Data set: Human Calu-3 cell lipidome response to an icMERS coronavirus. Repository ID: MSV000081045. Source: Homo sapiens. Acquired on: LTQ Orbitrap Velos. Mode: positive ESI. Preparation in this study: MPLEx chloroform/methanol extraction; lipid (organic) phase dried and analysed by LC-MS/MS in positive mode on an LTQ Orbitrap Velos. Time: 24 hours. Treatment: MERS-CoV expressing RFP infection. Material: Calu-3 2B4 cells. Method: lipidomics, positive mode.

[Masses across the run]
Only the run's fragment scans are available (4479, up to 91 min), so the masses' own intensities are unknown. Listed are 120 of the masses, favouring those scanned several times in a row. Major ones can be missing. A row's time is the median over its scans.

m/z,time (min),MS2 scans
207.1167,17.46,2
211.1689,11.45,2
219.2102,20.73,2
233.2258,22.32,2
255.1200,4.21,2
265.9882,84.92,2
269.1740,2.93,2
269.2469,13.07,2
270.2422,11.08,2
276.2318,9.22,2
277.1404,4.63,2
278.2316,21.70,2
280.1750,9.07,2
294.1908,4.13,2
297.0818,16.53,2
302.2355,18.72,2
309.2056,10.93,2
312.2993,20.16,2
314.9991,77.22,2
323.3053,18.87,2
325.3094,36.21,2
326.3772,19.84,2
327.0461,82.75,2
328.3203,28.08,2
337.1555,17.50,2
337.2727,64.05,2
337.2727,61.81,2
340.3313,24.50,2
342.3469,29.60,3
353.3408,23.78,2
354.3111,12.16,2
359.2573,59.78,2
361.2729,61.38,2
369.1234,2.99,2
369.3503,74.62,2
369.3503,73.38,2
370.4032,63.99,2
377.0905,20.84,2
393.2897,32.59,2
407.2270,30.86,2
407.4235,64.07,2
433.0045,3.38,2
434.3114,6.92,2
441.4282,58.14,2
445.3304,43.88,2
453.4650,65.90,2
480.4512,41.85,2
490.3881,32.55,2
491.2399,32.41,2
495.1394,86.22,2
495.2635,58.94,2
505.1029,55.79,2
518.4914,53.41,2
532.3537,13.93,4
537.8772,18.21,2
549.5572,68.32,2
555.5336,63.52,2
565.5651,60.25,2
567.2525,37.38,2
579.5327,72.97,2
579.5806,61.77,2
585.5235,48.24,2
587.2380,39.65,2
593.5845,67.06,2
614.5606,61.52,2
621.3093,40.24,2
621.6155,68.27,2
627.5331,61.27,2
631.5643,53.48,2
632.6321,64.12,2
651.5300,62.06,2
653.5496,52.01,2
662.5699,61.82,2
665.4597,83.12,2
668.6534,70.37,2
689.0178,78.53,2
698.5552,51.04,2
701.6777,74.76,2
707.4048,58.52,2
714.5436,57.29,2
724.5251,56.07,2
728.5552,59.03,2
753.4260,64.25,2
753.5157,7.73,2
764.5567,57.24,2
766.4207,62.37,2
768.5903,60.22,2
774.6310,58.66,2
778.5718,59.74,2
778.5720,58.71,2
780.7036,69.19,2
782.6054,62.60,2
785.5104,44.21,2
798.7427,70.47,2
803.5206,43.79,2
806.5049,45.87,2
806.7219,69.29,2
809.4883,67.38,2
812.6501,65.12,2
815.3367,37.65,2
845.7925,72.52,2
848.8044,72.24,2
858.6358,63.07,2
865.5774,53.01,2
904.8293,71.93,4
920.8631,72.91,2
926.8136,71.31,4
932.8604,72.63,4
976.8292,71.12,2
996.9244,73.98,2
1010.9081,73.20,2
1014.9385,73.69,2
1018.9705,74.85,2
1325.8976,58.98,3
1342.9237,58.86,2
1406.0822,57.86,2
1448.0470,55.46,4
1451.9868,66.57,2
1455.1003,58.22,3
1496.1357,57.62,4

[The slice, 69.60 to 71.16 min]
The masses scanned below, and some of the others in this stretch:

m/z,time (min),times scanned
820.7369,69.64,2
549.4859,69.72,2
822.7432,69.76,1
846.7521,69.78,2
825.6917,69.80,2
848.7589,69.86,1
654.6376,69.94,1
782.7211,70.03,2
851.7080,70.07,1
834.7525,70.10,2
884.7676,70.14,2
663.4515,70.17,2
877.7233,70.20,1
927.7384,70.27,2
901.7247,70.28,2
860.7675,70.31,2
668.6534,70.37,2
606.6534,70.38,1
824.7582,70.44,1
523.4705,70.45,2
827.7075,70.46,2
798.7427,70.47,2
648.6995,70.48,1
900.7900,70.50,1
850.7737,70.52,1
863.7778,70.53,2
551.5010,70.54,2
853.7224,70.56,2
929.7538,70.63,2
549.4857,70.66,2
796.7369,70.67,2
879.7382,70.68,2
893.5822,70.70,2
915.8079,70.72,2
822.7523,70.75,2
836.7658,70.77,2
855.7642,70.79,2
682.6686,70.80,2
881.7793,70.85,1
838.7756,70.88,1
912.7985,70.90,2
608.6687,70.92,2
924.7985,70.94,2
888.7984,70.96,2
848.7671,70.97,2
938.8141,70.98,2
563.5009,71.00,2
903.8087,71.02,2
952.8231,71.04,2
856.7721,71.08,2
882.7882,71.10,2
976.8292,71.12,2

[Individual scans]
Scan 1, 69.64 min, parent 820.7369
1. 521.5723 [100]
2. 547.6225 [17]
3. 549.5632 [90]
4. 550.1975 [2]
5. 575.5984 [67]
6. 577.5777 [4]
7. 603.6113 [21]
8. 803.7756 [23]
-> The ion is C51H98NO6+. A better scan would help confirm this.

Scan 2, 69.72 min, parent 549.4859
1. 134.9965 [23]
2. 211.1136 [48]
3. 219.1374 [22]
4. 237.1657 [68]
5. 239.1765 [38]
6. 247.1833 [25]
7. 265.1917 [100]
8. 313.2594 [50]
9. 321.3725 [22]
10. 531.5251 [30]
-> The ion is C35H65O4+. A better scan would help confirm this.

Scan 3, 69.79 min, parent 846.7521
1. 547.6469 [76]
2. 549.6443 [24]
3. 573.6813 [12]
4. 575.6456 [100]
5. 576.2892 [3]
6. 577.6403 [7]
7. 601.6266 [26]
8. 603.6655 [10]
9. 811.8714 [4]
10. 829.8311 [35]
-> Best ion formula, uncertain: C53H100NO6+.

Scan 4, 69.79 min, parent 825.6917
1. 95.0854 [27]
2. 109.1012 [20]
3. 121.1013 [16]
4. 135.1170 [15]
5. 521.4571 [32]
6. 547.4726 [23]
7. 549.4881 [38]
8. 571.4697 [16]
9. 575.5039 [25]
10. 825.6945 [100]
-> Ion C51H94NaO6+, likely [M+Na]+ of C51H94O6; structure open.
Peaks: 95.0854 C7H11+; 109.1012 C8H13+; 121.1013 C9H13+; 135.1170 C10H15+; 521.4571 C33H61O4+; 571.4697 C35H64NaO4+; 825.6945 C51H94NaO6+ (precursor)

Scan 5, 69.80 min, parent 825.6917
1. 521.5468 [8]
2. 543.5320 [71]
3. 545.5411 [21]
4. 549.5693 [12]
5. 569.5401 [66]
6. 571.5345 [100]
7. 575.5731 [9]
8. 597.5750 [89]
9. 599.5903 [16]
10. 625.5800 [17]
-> Best ion formula, uncertain: C51H94NaO6+. A better scan would help confirm this.

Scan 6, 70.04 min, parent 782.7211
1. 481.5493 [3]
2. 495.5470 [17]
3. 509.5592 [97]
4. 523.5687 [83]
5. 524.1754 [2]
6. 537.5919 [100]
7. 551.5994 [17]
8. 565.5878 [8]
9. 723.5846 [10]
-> Best ion formula, uncertain: C48H96NO6+.

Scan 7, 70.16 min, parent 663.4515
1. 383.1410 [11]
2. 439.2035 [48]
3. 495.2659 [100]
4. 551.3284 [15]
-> [M+H]+ of C42H63O4P; probably Tris(2,4-di-tert-butylphenyl)phosphate, CC(C)(C)c1ccc(OP(=O)(Oc2ccc(C(C)(C)C)cc2C(C)(C)C)Oc2ccc(C(C)(C)C)cc2C(C)(C)C)c(C(C)(C)C)c1 or a near isomer. Likely class: Organic phosphoric acids and derivatives.
Peaks: 383.1410 C22H24O4P+; 439.2035 C26H32O4P+; 495.2659 C30H40O4P+; 551.3284 C34H48O4P+
Possible structures for C42H63O4P [M+H]+ (probability): 0.43 Tris(2,4-di-tert-butylphenyl)phosphate, CC(C)(C)c1ccc(OP(=O)(Oc2ccc(C(C)(C)C)cc2C(C)(C)C)Oc2ccc(C(C)(C)C)cc2C(C)(C)C)c(C(C)(C)C)c1; 0.03 tris(3,5-ditert-butylphenyl) phosphate, CC(C)(C)c1cc(OP(=O)(Oc2cc(C(C)(C)C)cc(C(C)(C)C)c2)Oc2cc(C(C)(C)C)cc(C(C)(C)C)c2)cc(C(C)(C)C)c1; 0.54 none of these

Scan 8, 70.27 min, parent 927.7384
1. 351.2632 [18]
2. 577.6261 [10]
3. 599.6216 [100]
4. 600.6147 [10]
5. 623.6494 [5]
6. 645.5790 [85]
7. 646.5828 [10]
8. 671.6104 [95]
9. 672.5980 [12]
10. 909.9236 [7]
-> The ion is C59H100NaO6+. A better scan would help confirm this.
Peaks: 645.5790 C40H78NaO4+

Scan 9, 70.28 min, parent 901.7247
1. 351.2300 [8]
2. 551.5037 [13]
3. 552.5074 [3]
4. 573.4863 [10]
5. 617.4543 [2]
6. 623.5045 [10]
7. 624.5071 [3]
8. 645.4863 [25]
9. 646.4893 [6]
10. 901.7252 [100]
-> Best ion formula, uncertain: C57H98NaO6+.
Peaks: 351.2300 C22H32NaO2+; 617.4543 C39H62NaO4+; 623.5045 C41H67O4+; 645.4863 C41H66NaO4+; 901.7252 C57H98NaO6+ (precursor)

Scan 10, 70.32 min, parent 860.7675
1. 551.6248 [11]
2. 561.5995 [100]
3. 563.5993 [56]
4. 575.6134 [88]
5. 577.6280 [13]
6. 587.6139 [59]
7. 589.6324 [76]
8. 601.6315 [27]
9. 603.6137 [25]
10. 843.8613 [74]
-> Best ion formula, uncertain: C54H102NO6+. A better scan would help confirm this.
Peaks: 561.5995 C39H77O+; 575.6134 C40H79O+; 577.6280 C40H81O+; 587.6139 C41H79O+

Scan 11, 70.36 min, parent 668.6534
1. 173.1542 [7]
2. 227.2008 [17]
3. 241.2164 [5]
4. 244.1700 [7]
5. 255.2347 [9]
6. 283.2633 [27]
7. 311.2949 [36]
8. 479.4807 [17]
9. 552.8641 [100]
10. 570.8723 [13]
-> Best ion formula, uncertain: C42H86NO4+. Much of the strong signal is not assigned to this ion.

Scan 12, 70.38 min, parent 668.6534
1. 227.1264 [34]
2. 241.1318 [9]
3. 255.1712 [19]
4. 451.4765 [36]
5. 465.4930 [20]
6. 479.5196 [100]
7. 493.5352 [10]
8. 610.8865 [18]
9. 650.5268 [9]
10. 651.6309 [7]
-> The ion is C42H86NO4+.
Peaks: 479.5196 C33H67O+; 493.5352 C34H69O+; 651.6309 C42H83O4+ loss of NH3

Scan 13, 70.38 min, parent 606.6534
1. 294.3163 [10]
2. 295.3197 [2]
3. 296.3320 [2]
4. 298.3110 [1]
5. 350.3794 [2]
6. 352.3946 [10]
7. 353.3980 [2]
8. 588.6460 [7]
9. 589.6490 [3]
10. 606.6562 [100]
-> Best ion formula, uncertain: C41H84NO+.
Peaks: 294.3163 C20H40N+; 296.3320 C20H42N+; 298.3110 C19H40NO+; 350.3794 C24H48N+; 352.3946 C24H50N+; 588.6460 C41H82N+ loss of H2O; 606.6562 C41H84NO+ (precursor)
Possible structures for C41H83NO [M+H]+ (probability): 0.19 CCCCCCCCC=CCCCCCCCC[N+](C)([O-])CCCCCCCCCCCCCCCCCCCCCC (in silico); 0.81 none of these

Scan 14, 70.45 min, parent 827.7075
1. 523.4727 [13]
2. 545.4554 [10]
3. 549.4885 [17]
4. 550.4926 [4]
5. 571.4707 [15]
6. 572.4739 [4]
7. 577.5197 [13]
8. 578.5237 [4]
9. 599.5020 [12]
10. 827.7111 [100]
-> Ion C51H96NaO6+, likely [M+Na]+ of C51H96O6; structure open. Likely class: Glycerolipids.
Peaks: 523.4727 C33H63O4+; 549.4885 C35H65O4+; 571.4707 C35H64NaO4+; 599.5020 C37H68NaO4+; 827.7111 C51H96NaO6+ (precursor)

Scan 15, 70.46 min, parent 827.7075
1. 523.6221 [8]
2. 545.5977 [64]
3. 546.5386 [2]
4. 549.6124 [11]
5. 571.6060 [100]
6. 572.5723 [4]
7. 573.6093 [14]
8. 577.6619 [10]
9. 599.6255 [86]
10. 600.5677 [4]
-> The ion is C51H96NaO6+. A better scan would help confirm this.

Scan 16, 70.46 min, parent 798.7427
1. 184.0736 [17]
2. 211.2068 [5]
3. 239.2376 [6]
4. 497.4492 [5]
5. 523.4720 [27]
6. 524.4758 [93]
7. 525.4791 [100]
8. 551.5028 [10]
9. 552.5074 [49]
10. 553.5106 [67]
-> Best ion formula, uncertain: C49H98NO6+. The selected precursor is its M+2 isotope peak.

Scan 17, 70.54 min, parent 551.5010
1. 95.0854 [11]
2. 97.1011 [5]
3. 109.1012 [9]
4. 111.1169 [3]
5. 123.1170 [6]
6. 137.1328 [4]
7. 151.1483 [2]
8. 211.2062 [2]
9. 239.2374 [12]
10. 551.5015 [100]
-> The ion is C35H67O4+.
Peaks: 95.0854 C7H11+; 97.1011 C7H13+; 109.1012 C8H13+; 111.1169 C8H15+; 123.1170 C9H15+; 137.1328 C10H17+; 151.1483 C11H19+; 211.2062 C14H27O+; 239.2374 C16H31O+; 551.5015 C35H67O4+ (precursor)

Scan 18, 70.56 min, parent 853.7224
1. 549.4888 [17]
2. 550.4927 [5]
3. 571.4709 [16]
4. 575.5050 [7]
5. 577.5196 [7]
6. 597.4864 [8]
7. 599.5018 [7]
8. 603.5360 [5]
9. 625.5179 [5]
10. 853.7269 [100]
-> Best ion formula, uncertain: C53H98NaO6+.
Peaks: 549.4888 C35H65O4+; 575.5050 C37H67O4+; 597.4864 C37H66NaO4+; 603.5360 C39H71O4+; 625.5179 C39H70NaO4+; 853.7269 C53H98NaO6+ (precursor)

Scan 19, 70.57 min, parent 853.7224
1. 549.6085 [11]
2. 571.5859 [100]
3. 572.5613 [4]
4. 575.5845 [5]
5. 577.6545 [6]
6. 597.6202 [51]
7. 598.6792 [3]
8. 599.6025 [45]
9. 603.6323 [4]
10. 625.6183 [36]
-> The ion is C53H98NaO6+. A better scan would help confirm this.

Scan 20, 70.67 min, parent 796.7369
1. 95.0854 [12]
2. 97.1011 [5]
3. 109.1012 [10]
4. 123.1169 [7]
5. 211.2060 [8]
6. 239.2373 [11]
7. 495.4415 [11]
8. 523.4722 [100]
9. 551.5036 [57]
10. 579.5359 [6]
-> [M+NH4]+ of TG 46:0, C49H94O6 (rule-based lipid annotation).
Peaks: 95.0854 C7H11+; 97.1011 C7H13+; 109.1012 C8H13+; 123.1169 C9H15+; 211.2060 C14H27O+; 239.2373 C16H31O+; 495.4415 C31H59O4+; 523.4722 C33H63O4+; 551.5036 C35H67O4+; 579.5359 C37H71O4+

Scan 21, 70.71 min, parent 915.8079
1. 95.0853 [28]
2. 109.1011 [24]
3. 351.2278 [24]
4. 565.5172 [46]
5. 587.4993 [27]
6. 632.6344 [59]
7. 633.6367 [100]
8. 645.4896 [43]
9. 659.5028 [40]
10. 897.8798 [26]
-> Best ion formula, uncertain: C57H107N2O6+. Another ion of the same compound would help confirm this.
Peaks: 95.0853 C7H11+; 109.1011 C8H13+; 351.2278 C19H31N2O4+; 565.5172 C36H69O4+; 587.4993 C33H67N2O6+; 632.6344 C42H82NO2+; 633.6367 C46H81+

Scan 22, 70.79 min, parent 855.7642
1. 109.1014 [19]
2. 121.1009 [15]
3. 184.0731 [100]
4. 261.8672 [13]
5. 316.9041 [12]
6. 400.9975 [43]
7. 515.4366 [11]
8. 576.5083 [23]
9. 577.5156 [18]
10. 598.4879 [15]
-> Fragments with one fitting formula: 121.1009 C9H13+, 109.1014 C8H13+.

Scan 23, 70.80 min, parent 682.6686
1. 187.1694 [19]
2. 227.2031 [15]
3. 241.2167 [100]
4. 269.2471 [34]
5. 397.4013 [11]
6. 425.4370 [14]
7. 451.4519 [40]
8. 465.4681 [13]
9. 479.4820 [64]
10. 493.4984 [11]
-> [M+NH4]+ of C43H84O4; a weak lead is 9-hexadecanoyloxyheptacosanoic acid, CCCCCCCCCCCCCCCCCCC(CCCCCCCC(=O)O)OC(=O)CCCCCCCCCCCCCCC or something close to it.
Peaks: 187.1694 C11H23O2+; 241.2167 C15H29O2+; 269.2471 C17H33O2+; 425.4370 C28H57O2+; 451.4519 C30H59O2+; 465.4681 C31H61O2+; 479.4820 C32H63O2+; 493.4984 C33H65O2+

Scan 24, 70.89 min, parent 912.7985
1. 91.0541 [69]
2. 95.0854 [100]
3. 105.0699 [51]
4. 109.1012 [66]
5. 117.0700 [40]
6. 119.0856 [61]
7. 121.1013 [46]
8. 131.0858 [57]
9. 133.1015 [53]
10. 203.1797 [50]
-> [M+NH4]+ of TG 55:5, C58H102O6 (rule-based lipid annotation). Sum composition; the individual chains are not resolved.
Peaks: 91.0541 C7H7+; 95.0854 C7H11+; 105.0699 C8H9+; 109.1012 C8H13+; 117.0700 C9H9+; 119.0856 C9H11+; 121.1013 C9H13+; 131.0858 C10H11+; 133.1015 C10H13+; 203.1797 C15H23+

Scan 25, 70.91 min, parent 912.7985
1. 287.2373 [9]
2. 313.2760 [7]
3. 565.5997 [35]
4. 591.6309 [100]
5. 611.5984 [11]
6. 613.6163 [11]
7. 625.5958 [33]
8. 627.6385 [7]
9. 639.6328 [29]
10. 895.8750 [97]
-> Best ion formula, uncertain: C58H106NO6+. A better scan would help confirm this.

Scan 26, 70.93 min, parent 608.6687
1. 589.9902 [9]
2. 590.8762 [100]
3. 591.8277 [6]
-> Best ion formula, uncertain: C41H86NO+.

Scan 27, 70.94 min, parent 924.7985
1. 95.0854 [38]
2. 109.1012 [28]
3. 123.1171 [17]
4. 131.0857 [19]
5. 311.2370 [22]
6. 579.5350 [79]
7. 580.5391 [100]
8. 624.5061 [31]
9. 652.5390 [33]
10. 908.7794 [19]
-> [M+NH4]+ of TG 56:6, C59H102O6 (rule-based lipid annotation).
Peaks: 95.0854 C7H11+; 109.1012 C8H13+; 123.1171 C9H15+; 131.0857 C10H11+; 311.2370 C22H31O+; 579.5350 C37H71O4+

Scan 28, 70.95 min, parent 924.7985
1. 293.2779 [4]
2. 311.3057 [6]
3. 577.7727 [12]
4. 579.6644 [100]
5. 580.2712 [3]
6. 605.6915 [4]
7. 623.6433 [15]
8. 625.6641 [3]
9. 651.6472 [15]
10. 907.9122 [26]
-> Best ion formula, uncertain: C59H106NO6+.

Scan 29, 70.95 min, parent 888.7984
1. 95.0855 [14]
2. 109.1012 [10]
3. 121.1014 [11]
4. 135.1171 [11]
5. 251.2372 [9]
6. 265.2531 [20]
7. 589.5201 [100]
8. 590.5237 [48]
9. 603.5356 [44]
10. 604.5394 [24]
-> [M+NH4]+ of TG 53:3, C56H102O6 (rule-based lipid annotation).
Peaks: 95.0855 C7H11+; 109.1012 C8H13+; 121.1014 C9H13+; 135.1171 C10H15+; 251.2372 C17H31O+; 265.2531 C18H33O+; 589.5201 C38H69O4+; 603.5356 C39H71O4+

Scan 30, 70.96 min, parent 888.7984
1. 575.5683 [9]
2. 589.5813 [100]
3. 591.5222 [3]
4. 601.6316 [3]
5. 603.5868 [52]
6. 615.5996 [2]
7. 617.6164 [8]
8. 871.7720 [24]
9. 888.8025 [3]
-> Best ion formula, uncertain: C56H106NO6+.

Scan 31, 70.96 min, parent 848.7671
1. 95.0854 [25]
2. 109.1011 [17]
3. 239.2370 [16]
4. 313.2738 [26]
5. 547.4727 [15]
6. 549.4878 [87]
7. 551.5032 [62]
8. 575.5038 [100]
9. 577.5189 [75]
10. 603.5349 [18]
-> Level 3: TG 50:2 | C53H98O6 | [M+NH4]+. Sum composition; the individual chains are not resolved.
Peaks: 95.0854 C7H11+; 109.1011 C8H13+; 239.2370 C16H31O+; 313.2738 C19H37O3+; 547.4727 C35H63O4+; 549.4878 C35H65O4+; 551.5032 C35H67O4+; 575.5038 C37H67O4+; 577.5189 C37H69O4+; 603.5349 C39H71O4+

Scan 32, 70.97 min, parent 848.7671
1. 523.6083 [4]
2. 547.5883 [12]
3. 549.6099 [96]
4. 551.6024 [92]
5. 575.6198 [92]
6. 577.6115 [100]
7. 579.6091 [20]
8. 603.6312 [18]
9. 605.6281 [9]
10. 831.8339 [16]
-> Best ion formula, uncertain: C53H102NO6+. A better scan would help confirm this.

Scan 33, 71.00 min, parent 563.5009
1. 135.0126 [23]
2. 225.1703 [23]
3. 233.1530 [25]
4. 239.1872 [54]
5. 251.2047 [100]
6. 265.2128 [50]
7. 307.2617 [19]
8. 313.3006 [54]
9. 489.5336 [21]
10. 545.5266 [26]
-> The ion is C36H67O4+. A better scan would help confirm this.

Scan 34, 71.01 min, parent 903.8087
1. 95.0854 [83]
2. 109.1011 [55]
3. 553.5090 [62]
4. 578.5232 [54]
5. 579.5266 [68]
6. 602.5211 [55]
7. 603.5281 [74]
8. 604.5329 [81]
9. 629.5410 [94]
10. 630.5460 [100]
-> The ion is C56H107N2O6+. Another ion of the same compound would help confirm this.
Peaks: 95.0854 C7H11+; 109.1011 C8H13+; 604.5329 C38H70NO4+; 629.5410 C40H71NO4+•; 630.5460 C40H72NO4+

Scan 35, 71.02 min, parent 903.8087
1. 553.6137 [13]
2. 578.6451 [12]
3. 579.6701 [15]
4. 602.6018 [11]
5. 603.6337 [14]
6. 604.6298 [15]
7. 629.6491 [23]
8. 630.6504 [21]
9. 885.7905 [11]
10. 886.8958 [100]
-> Best ion formula, uncertain: C56H107N2O6+. Another ion of the same compound would help confirm this.

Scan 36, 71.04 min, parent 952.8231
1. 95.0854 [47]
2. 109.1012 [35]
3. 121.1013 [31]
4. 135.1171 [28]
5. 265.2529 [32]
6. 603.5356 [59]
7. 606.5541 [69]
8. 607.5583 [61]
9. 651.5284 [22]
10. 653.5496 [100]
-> Fragments with one fitting formula: 135.1171 C10H15+, 121.1013 C9H13+, 109.1012 C8H13+, 95.0854 C7H11+.

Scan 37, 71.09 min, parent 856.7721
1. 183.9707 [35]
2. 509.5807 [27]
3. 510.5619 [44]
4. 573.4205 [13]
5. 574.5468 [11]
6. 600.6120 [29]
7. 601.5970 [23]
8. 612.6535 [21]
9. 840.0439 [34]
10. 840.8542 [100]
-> Best ion formula, uncertain: C55H102NO5+. A better scan would help confirm this.

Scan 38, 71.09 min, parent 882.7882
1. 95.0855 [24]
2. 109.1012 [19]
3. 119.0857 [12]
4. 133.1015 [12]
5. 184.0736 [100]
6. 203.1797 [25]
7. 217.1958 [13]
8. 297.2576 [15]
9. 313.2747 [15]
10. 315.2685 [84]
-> Fragments with one fitting formula: 133.1015 C10H13+, 119.0857 C9H11+, 109.1012 C8H13+, 95.0855 C7H11+.

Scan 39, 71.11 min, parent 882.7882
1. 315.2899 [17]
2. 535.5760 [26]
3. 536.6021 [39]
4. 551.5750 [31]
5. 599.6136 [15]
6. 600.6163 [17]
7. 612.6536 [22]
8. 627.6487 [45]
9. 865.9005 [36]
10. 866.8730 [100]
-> Best ion formula, uncertain: C57H104NO5+. A better scan would help confirm this.

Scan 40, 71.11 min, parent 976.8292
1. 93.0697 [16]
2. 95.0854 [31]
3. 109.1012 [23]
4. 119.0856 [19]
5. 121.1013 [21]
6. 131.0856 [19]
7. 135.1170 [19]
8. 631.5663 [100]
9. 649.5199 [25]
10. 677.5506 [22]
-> triacylglycerol; TG 60:8; C63H106O6; [M+NH4]+.
Peaks: 93.0697 C7H9+; 95.0854 C7H11+; 109.1012 C8H13+; 119.0856 C9H11+; 121.1013 C9H13+; 131.0856 C10H11+; 135.1170 C10H15+; 631.5663 C41H75O4+; 649.5199 C43H69O4+; 677.5506 C45H73O4+

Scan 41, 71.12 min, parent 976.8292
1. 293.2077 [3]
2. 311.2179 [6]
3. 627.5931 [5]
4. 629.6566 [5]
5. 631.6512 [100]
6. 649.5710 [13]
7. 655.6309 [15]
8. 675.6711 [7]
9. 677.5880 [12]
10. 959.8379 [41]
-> The ion is C63H110NO6+.

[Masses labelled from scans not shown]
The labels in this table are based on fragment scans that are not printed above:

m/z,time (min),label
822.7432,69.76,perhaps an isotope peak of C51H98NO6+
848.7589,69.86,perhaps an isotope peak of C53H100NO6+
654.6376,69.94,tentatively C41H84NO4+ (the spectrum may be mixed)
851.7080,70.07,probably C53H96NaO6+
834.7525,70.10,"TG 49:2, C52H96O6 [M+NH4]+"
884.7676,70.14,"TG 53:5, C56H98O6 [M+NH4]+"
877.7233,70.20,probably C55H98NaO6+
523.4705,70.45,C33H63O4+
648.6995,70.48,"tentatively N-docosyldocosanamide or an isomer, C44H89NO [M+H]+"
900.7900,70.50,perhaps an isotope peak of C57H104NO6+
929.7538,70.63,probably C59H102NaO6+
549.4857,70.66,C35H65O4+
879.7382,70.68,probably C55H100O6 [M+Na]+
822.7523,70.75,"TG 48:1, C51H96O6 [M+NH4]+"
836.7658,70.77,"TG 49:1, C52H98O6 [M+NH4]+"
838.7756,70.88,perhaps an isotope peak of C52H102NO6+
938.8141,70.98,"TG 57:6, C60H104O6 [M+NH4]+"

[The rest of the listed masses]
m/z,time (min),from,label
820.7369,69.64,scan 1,probably C51H98NO6+
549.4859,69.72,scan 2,probably C35H65O4+
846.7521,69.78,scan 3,tentatively C53H100NO6+
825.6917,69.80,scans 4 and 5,probably C51H94O6 [M+Na]+
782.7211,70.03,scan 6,tentatively C48H96NO6+
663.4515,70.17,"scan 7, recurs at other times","likely Tris(2,4-di-tert-butylphenyl)phosphate or an isomer, C42H63O4P [M+H]+, usually a lab contaminant (perhaps background, or a peak's tail)"
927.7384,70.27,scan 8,probably C59H100NaO6+
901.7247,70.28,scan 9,tentatively C57H98NaO6+
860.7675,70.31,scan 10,tentatively C54H102NO6+
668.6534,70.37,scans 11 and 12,tentatively C42H86NO4+ (the spectrum may be mixed)
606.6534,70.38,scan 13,tentatively C41H84NO+
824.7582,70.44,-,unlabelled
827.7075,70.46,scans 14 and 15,probably C51H96O6 [M+Na]+
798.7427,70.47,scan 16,perhaps an isotope peak of C49H98NO6+
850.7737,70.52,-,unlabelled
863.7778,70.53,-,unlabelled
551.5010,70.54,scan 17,C35H67O4+
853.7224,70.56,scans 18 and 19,tentatively C53H98NaO6+
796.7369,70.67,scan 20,"TG 46:0, C49H94O6 [M+NH4]+"
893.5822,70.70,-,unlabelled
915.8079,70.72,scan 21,tentatively C57H107N2O6+
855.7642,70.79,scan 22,unlabelled
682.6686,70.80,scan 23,"tentatively 9-hexadecanoyloxyheptacosanoic acid or an isomer, C43H84O4 [M+NH4]+"
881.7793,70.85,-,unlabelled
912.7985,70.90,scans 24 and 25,"TG 55:5, C58H102O6 [M+NH4]+"
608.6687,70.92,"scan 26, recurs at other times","tentatively C41H86NO+ (perhaps background, or a peak's tail)"
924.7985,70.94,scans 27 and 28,"TG 56:6, C59H102O6 [M+NH4]+"
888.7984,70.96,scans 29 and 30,"TG 53:3, C56H102O6 [M+NH4]+"
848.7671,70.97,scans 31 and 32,"TG 50:2, C53H98O6 [M+NH4]+"
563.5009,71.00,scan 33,probably C36H67O4+
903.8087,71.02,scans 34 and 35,probably C56H107N2O6+
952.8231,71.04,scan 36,unlabelled
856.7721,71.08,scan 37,tentatively C55H102NO5+
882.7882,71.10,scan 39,tentatively C57H104NO5+
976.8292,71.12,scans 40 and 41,"TG 60:8, C63H106O6 [M+NH4]+"